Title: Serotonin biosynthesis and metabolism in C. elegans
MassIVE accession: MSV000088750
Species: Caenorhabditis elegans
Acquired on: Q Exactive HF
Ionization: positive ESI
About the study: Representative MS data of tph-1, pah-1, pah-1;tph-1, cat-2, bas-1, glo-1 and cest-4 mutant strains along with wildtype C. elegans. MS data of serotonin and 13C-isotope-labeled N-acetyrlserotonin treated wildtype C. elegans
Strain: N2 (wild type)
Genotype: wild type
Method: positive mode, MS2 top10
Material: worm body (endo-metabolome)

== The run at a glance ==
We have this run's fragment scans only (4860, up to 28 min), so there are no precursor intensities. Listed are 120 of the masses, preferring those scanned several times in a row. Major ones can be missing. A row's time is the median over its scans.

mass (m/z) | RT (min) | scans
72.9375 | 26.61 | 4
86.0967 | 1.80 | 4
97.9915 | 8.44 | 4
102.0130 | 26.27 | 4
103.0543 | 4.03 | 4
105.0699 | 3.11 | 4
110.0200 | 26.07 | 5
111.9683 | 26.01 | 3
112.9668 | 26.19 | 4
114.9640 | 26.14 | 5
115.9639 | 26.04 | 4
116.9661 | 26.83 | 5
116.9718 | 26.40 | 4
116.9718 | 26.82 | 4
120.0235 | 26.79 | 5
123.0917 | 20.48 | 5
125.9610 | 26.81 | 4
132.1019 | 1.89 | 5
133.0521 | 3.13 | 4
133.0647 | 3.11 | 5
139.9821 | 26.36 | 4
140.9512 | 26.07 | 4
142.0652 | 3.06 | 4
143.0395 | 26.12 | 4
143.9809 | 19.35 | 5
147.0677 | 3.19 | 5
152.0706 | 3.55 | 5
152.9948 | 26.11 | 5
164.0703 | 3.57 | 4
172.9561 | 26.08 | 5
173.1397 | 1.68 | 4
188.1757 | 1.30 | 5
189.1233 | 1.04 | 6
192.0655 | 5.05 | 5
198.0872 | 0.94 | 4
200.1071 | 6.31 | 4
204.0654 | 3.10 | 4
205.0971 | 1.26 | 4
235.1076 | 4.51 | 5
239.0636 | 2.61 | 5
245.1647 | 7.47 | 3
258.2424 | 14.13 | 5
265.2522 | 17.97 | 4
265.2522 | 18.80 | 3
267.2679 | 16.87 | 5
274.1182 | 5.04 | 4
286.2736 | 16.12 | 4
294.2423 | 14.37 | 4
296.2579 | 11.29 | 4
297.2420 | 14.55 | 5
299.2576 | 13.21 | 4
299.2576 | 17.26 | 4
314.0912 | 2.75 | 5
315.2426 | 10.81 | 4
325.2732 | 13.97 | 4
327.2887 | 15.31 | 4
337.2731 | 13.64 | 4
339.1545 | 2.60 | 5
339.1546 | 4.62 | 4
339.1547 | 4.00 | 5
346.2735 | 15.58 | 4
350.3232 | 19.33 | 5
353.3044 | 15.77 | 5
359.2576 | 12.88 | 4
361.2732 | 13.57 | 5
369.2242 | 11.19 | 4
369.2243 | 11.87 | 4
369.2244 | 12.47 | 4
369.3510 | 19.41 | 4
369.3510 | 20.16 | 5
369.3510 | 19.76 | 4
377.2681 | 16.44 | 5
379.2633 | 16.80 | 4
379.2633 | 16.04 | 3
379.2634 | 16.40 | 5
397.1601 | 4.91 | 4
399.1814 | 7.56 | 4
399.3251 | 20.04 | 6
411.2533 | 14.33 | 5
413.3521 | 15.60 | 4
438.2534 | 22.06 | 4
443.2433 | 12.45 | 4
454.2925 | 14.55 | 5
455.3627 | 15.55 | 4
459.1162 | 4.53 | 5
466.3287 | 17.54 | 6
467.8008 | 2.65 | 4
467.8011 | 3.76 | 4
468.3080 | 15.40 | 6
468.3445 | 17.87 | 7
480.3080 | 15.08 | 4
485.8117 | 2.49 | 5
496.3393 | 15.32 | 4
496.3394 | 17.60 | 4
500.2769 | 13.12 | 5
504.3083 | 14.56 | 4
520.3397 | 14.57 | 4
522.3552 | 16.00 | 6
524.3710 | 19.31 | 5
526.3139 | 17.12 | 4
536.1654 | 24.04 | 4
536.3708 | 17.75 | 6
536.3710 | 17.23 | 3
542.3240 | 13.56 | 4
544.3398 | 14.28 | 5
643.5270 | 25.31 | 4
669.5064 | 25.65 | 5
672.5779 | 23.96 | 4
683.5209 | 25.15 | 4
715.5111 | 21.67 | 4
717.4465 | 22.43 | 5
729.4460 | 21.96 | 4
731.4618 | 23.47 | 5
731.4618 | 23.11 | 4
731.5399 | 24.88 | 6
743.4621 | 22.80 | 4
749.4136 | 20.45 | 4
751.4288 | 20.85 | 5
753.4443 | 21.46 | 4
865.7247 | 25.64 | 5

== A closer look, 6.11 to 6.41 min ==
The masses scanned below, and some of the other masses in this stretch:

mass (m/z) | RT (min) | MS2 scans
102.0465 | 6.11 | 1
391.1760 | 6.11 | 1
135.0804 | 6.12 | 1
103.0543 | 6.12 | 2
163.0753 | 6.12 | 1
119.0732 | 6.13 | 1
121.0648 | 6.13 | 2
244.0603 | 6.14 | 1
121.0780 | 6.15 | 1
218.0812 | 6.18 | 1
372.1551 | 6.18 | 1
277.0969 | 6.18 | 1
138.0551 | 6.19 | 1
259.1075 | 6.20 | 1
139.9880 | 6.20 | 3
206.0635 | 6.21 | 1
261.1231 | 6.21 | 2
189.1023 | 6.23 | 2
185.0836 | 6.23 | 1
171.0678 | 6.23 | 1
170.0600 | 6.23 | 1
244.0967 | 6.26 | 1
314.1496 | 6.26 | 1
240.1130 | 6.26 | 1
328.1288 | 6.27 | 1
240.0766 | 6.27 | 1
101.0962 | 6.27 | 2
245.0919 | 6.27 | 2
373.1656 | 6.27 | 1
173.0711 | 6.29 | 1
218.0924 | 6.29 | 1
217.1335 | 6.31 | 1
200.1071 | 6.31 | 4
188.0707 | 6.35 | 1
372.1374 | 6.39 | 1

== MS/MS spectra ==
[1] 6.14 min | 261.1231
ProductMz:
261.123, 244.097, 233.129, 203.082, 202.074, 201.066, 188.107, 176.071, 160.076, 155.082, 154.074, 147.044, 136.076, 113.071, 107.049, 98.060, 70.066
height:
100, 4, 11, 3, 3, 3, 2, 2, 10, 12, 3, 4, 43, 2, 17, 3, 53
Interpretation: [M+H]+ of cyclo(tyrosyl-prolyl) (C14H16N2O3); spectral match. O=C1C(Cc2ccc(O)cc2)N=C(O)C2CCCN12.
Peak formulas, by exact mass: m/z 70.066 C4H8N+ pyrrolinium (proline/pyrrolidine immonium) | m/z 98.060 C5H8NO+ | m/z 107.049 C7H7O+ hydroxybenzyl | m/z 113.071 C5H9N2O+ | m/z 136.076 C8H10NO+ tyrosine immonium | m/z 147.044 C9H7O2+ | m/z 155.082 C7H11N2O2+ | m/z 188.107 C12H14NO+ loss of C2H3NO2 | m/z 233.129 C13H17N2O2+ loss of CO | m/z 261.123 C14H17N2O3+ precursor

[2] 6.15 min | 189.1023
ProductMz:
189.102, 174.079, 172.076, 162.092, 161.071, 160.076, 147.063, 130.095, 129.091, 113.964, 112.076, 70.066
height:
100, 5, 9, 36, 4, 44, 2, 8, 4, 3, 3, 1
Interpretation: The ion is C11H13N2O+.
Peak formulas, by exact mass: m/z 112.076 C6H10NO+ loss of C5H3N | m/z 160.076 C10H10NO+ loss of CH3N | m/z 161.071 C9H9N2O+ loss of C2H4 | m/z 162.092 C10H12NO+ loss of HCN | m/z 172.076 C11H10NO+ loss of NH3 | m/z 174.079 C10H10N2O+• | m/z 189.102 C11H13N2O+ precursor

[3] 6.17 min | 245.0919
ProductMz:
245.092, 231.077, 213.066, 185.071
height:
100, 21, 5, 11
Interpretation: The ion is C13H13N2O3+. May be an in-source fragment.
Peak formulas, by exact mass: m/z 185.071 C11H9N2O+ loss of C2H4O2 | m/z 213.066 C12H9N2O2+ loss of CH4O | m/z 231.077 C12H11N2O3+ loss of CH2 | m/z 245.092 C13H13N2O3+ precursor

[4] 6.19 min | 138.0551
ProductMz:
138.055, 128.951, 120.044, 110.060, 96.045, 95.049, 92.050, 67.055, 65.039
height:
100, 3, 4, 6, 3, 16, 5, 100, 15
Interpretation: The ion is C7H8NO2+.
Peak formulas, by exact mass: m/z 65.039 C5H5+ loss of C2H3NO2 | m/z 67.055 C5H7+ loss of C2HNO2 | m/z 92.050 C6H6N+ loss of CH2O2 | m/z 95.049 C6H7O+ loss of HNCO | m/z 110.060 C6H8NO+ loss of CO | m/z 120.044 C7H6NO+ loss of H2O | m/z 138.055 C7H8NO2+ precursor

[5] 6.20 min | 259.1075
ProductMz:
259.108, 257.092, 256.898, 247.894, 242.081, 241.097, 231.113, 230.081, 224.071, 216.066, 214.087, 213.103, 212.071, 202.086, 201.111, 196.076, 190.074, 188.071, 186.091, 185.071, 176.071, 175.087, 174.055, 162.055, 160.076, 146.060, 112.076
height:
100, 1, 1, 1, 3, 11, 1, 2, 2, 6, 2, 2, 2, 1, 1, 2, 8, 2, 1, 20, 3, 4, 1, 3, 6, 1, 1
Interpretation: The ion is C14H15N2O3+.
Peak formulas, by exact mass: m/z 160.076 C10H10NO+ loss of C4H5NO2 | m/z 162.055 C9H8NO2+ loss of C5H7NO | m/z 175.087 C10H11N2O+ loss of C4H4O2 | m/z 176.071 C10H10NO2+ loss of C4H5NO | m/z 185.071 C11H9N2O+ loss of C3H6O2 | m/z 186.091 C12H12NO+ loss of C2H3NO2 | m/z 188.071 C11H10NO2+ loss of C3H5NO | m/z 190.074 C10H10N2O2+• | m/z 196.076 C13H10NO+ loss of CH5NO2 | m/z 212.071 C13H10NO2+ loss of CH5NO | m/z 213.103 C13H13N2O+ loss of CH2O2 | m/z 214.087 C13H12NO2+ loss of CH3NO | m/z 216.066 C12H10NO3+ loss of C2H5N | m/z 224.071 C14H10NO2+ loss of H2O + NH3 | m/z 230.081 C13H12NO3+ loss of CH3N | m/z 231.113 C13H15N2O2+ loss of CO | m/z 241.097 C14H13N2O2+ loss of H2O | m/z 242.081 C14H12NO3+ loss of NH3 | m/z 259.108 C14H15N2O3+ precursor

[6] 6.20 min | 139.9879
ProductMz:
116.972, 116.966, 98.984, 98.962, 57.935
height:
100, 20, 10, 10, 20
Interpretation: Reads as inorganic or metal-containing ion.

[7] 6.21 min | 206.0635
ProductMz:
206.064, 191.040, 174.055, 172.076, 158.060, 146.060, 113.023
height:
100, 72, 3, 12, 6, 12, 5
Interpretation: Formula only (level 4): C11H11NOS, [M+H]+.
Peak formulas, by exact mass: m/z 146.060 C9H8NO+ loss of C2H4S | m/z 158.060 C10H8NO+ loss of CH4S | m/z 172.076 C11H10NO+ loss of H2S | m/z 191.040 C10H9NOS+• | m/z 206.064 C11H12NOS+ precursor

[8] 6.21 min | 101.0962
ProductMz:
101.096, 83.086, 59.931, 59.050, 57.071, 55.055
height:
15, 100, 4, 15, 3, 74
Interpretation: C6H13O+; most likely C6H12O as [M+H]+. No structure assigned.
Peak formulas, by exact mass: m/z 55.055 C4H7+ loss of C2H6O | m/z 59.050 C3H7O+ loss of C3H6 | m/z 83.086 C6H11+ loss of H2O | m/z 101.096 C6H13O+ precursor

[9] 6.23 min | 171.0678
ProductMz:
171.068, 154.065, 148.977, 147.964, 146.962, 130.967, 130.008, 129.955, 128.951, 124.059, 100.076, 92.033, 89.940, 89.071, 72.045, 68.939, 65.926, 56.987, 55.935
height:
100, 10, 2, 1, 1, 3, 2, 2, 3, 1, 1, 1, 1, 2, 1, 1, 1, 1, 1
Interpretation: No confident formula. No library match.

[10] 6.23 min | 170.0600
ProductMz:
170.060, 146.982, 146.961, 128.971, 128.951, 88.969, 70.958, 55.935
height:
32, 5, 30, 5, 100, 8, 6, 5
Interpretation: The ion is C11H8NO+. Much of the strong signal is not assigned to this ion.

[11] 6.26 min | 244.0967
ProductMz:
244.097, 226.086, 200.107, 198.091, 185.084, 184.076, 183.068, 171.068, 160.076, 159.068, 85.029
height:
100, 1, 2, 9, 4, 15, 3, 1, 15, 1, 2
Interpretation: Elutes with scan 1, and together they fit one molecule, C14H16N2O3, as [M+H]+ there and [M+H-NH3]+ here. That would make the ion C14H14NO3+.
Peak formulas, by exact mass: m/z 85.029 C4H5O2+ | m/z 160.076 C10H10NO+ loss of C4H4O2 | m/z 183.068 C12H9NO+• | m/z 184.076 C12H10NO+ loss of C2H4O2 | m/z 185.084 C12H11NO+• | m/z 198.091 C13H12NO+ loss of CH2O2 | m/z 200.107 C13H14NO+ loss of CO2 | m/z 226.086 C14H12NO2+ loss of H2O | m/z 244.097 C14H14NO3+ precursor

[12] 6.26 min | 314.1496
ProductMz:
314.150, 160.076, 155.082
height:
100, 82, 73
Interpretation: C17H20N3O3+; most likely C17H19N3O3 as [M+H]+. No structure assigned.
Candidates for C17H19N3O3 [M+H]+, with the chance of each: CC12CCCN1C(=O)N(C1CC(=O)N(c3ccccc3)C1)C2=O, p=0.25 | none of these, p=0.75
Peak formulas, by exact mass: m/z 155.082 C7H11N2O2+ | m/z 160.076 C10H10NO+ | m/z 314.150 C17H20N3O3+ precursor

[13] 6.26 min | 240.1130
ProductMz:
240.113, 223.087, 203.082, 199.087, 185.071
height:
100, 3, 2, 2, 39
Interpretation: C14H14N3O+; most likely C14H13N3O as [M+H]+. No structure assigned.
Candidates for C14H13N3O [M+H]+, with the chance of each: CC#Cc1ccc2c(=O)n3c(nc2c1)CNCC3, p=0.04 | 2-(3,5-dimethylpyrazol-1-yl)quinolin-8-ol, Cc1cc(C)n(-c2ccc3cccc(O)c3n2)n1, p=0.04 | Cc1cc(C)n(-c2ccc(O)c3cccnc23)n1 (in silico), p=0.03 | none of these, p=0.89
Peak formulas, by exact mass: m/z 185.071 C11H9N2O+ loss of C3H5N | m/z 199.087 C12H11N2O+ loss of C2H3N | m/z 223.087 C14H11N2O+ loss of NH3 | m/z 240.113 C14H14N3O+ precursor

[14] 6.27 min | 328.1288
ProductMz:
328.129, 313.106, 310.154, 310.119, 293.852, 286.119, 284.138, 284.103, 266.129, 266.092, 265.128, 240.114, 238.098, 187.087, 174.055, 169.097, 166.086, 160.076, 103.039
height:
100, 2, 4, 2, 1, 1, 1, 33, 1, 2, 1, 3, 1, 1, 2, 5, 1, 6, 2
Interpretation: The ion is C17H18N3O4+.
Peak formulas, by exact mass: m/z 103.039 C4H7O3+ | m/z 160.076 C10H10NO+ | m/z 169.097 C8H13N2O2+ | m/z 174.055 C10H8NO2+ | m/z 240.114 C14H14N3O+ loss of C3H4O3 | m/z 266.092 C15H12N3O2+ loss of C2H6O2 | m/z 284.103 C15H14N3O3+ loss of C2H4O | m/z 310.119 C17H16N3O3+ loss of H2O | m/z 328.129 C17H18N3O4+ precursor

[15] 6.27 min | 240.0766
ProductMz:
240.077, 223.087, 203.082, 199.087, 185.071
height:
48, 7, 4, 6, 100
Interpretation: Tentative composition C13H10N3O2+.
Peak formulas, by exact mass: m/z 185.071 C11H9N2O+ loss of C2HNO | m/z 240.077 C13H10N3O2+ precursor

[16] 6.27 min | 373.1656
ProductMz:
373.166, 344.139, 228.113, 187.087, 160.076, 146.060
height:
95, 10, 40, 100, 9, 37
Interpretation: Tentative composition C22H21N4O2+.
Peak formulas, by exact mass: m/z 146.060 C9H8NO+ | m/z 160.076 C10H10NO+ | m/z 187.087 C11H11N2O+ | m/z 228.113 C13H14N3O+ | m/z 344.139 C21H18N3O2+ loss of CH3N | m/z 373.166 C22H21N4O2+ precursor

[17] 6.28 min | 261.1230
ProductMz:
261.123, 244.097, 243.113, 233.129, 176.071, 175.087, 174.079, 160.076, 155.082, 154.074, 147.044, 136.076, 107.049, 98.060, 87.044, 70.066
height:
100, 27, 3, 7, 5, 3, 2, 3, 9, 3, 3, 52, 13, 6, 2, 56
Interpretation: [M+H]+ of C14H16N2O3. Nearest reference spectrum cyclo(tyrosyl-prolyl), O=C1C(Cc2ccc(O)cc2)N=C(O)C2CCCN12; the fit is partial, so an isomer is as likely.
Peak formulas, by exact mass: m/z 70.066 C4H8N+ | m/z 98.060 C5H8NO+ | m/z 107.049 C7H7O+ | m/z 136.076 C8H10NO+ | m/z 147.044 C9H7O2+ | m/z 155.082 C7H11N2O2+ | m/z 233.129 C13H17N2O2+ loss of CO | m/z 261.123 C14H17N2O3+ precursor

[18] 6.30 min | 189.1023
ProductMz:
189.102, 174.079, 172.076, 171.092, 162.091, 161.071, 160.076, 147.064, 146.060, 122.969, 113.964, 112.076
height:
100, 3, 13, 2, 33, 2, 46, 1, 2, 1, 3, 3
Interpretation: The ion is C11H13N2O+.
Peak formulas, by exact mass: m/z 112.076 C6H10NO+ loss of C5H3N | m/z 146.060 C9H8NO+ loss of C2H5N | m/z 160.076 C10H10NO+ loss of CH3N | m/z 162.091 C10H12NO+ loss of HCN | m/z 171.092 C11H11N2+ loss of H2O | m/z 172.076 C11H10NO+ loss of NH3 | m/z 189.102 C11H13N2O+ precursor

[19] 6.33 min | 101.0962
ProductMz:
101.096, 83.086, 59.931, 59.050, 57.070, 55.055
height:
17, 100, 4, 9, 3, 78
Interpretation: C6H13O+; most likely C6H12O as [M+H]+. No structure assigned.
Peak formulas, by exact mass: m/z 55.055 C4H7+ loss of C2H6O | m/z 59.050 C3H7O+ loss of C3H6 | m/z 83.086 C6H11+ loss of H2O | m/z 101.096 C6H13O+ precursor

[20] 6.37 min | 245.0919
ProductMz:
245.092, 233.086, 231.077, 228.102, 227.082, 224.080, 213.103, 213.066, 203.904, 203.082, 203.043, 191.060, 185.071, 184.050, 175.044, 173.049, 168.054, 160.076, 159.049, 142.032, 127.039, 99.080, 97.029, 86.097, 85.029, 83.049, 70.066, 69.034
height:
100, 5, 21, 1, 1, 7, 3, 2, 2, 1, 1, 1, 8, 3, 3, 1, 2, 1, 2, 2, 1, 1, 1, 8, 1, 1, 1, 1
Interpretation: C13H13N2O3+; most likely C13H12N2O3 as [M+H]+. No structure assigned.
Peak formulas, by exact mass: m/z 69.034 C4H5O+ | m/z 70.066 C4H8N+ | m/z 85.029 C4H5O2+ | m/z 97.029 C5H5O2+ | m/z 160.076 C10H10NO+ loss of C3H3NO2 | m/z 185.071 C11H9N2O+ loss of C2H4O2 | m/z 203.082 C11H11N2O2+ loss of C2H2O | m/z 213.066 C12H9N2O2+ loss of CH4O | m/z 227.082 C13H11N2O2+ loss of H2O | m/z 231.077 C12H11N2O3+ loss of CH2 | m/z 245.092 C13H13N2O3+ precursor

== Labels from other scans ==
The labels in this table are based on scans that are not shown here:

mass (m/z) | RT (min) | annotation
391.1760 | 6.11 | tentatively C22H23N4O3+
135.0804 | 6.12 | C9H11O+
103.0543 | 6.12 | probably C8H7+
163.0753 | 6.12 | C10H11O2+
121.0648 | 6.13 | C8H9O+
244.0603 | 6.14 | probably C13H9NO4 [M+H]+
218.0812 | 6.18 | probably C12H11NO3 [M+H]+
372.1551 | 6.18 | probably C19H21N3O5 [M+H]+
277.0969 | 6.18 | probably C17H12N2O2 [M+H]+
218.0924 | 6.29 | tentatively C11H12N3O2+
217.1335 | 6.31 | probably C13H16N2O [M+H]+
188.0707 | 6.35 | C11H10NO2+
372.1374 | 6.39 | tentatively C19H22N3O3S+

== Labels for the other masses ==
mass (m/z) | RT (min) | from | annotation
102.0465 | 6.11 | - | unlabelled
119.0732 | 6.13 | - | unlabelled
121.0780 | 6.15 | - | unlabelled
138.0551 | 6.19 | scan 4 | C7H8NO2+
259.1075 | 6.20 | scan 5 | C14H15N2O3+
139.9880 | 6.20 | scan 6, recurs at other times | probably an inorganic or metal-containing ion (perhaps background, or a peak's tail)
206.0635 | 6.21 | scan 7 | probably C11H11NOS [M+H]+
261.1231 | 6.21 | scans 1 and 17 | putatively cyclo(tyrosyl-prolyl), C14H16N2O3 [M+H]+
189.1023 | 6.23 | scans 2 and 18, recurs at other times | C11H13N2O+ (perhaps background, or a peak's tail)
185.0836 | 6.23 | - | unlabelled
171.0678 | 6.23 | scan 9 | unlabelled
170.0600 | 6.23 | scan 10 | probably C11H8NO+ (the spectrum may be mixed)
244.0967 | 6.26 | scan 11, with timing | probably [M+H-NH3]+ of the molecule that gives 261.1231 (putatively cyclo(tyrosyl-prolyl))
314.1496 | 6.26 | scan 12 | probably C17H19N3O3 [M+H]+
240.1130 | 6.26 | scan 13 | probably C14H13N3O [M+H]+
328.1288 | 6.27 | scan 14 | C17H18N3O4+
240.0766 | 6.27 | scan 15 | tentatively C13H10N3O2+
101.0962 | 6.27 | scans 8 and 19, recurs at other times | probably C6H12O [M+H]+ (perhaps background, or a peak's tail)
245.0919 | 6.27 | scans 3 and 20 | probably C13H12N2O3 [M+H]+
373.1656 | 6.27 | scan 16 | tentatively C22H21N4O2+
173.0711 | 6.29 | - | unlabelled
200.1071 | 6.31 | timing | probably [M+H-NH3]+ of the molecule that gives 217.1335 (C13H16N2O)

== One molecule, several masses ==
- At 6.21 min, 2 masses probably come from one molecule, putatively cyclo(tyrosyl-prolyl) (C14H16N2O3): 261.1231 [M+H]+ and 244.0967 [M+H-NH3]+.
- At 6.31 min, 2 masses probably come from one molecule, C13H16N2O: 217.1335 [M+H]+ and 200.1071 [M+H-NH3]+.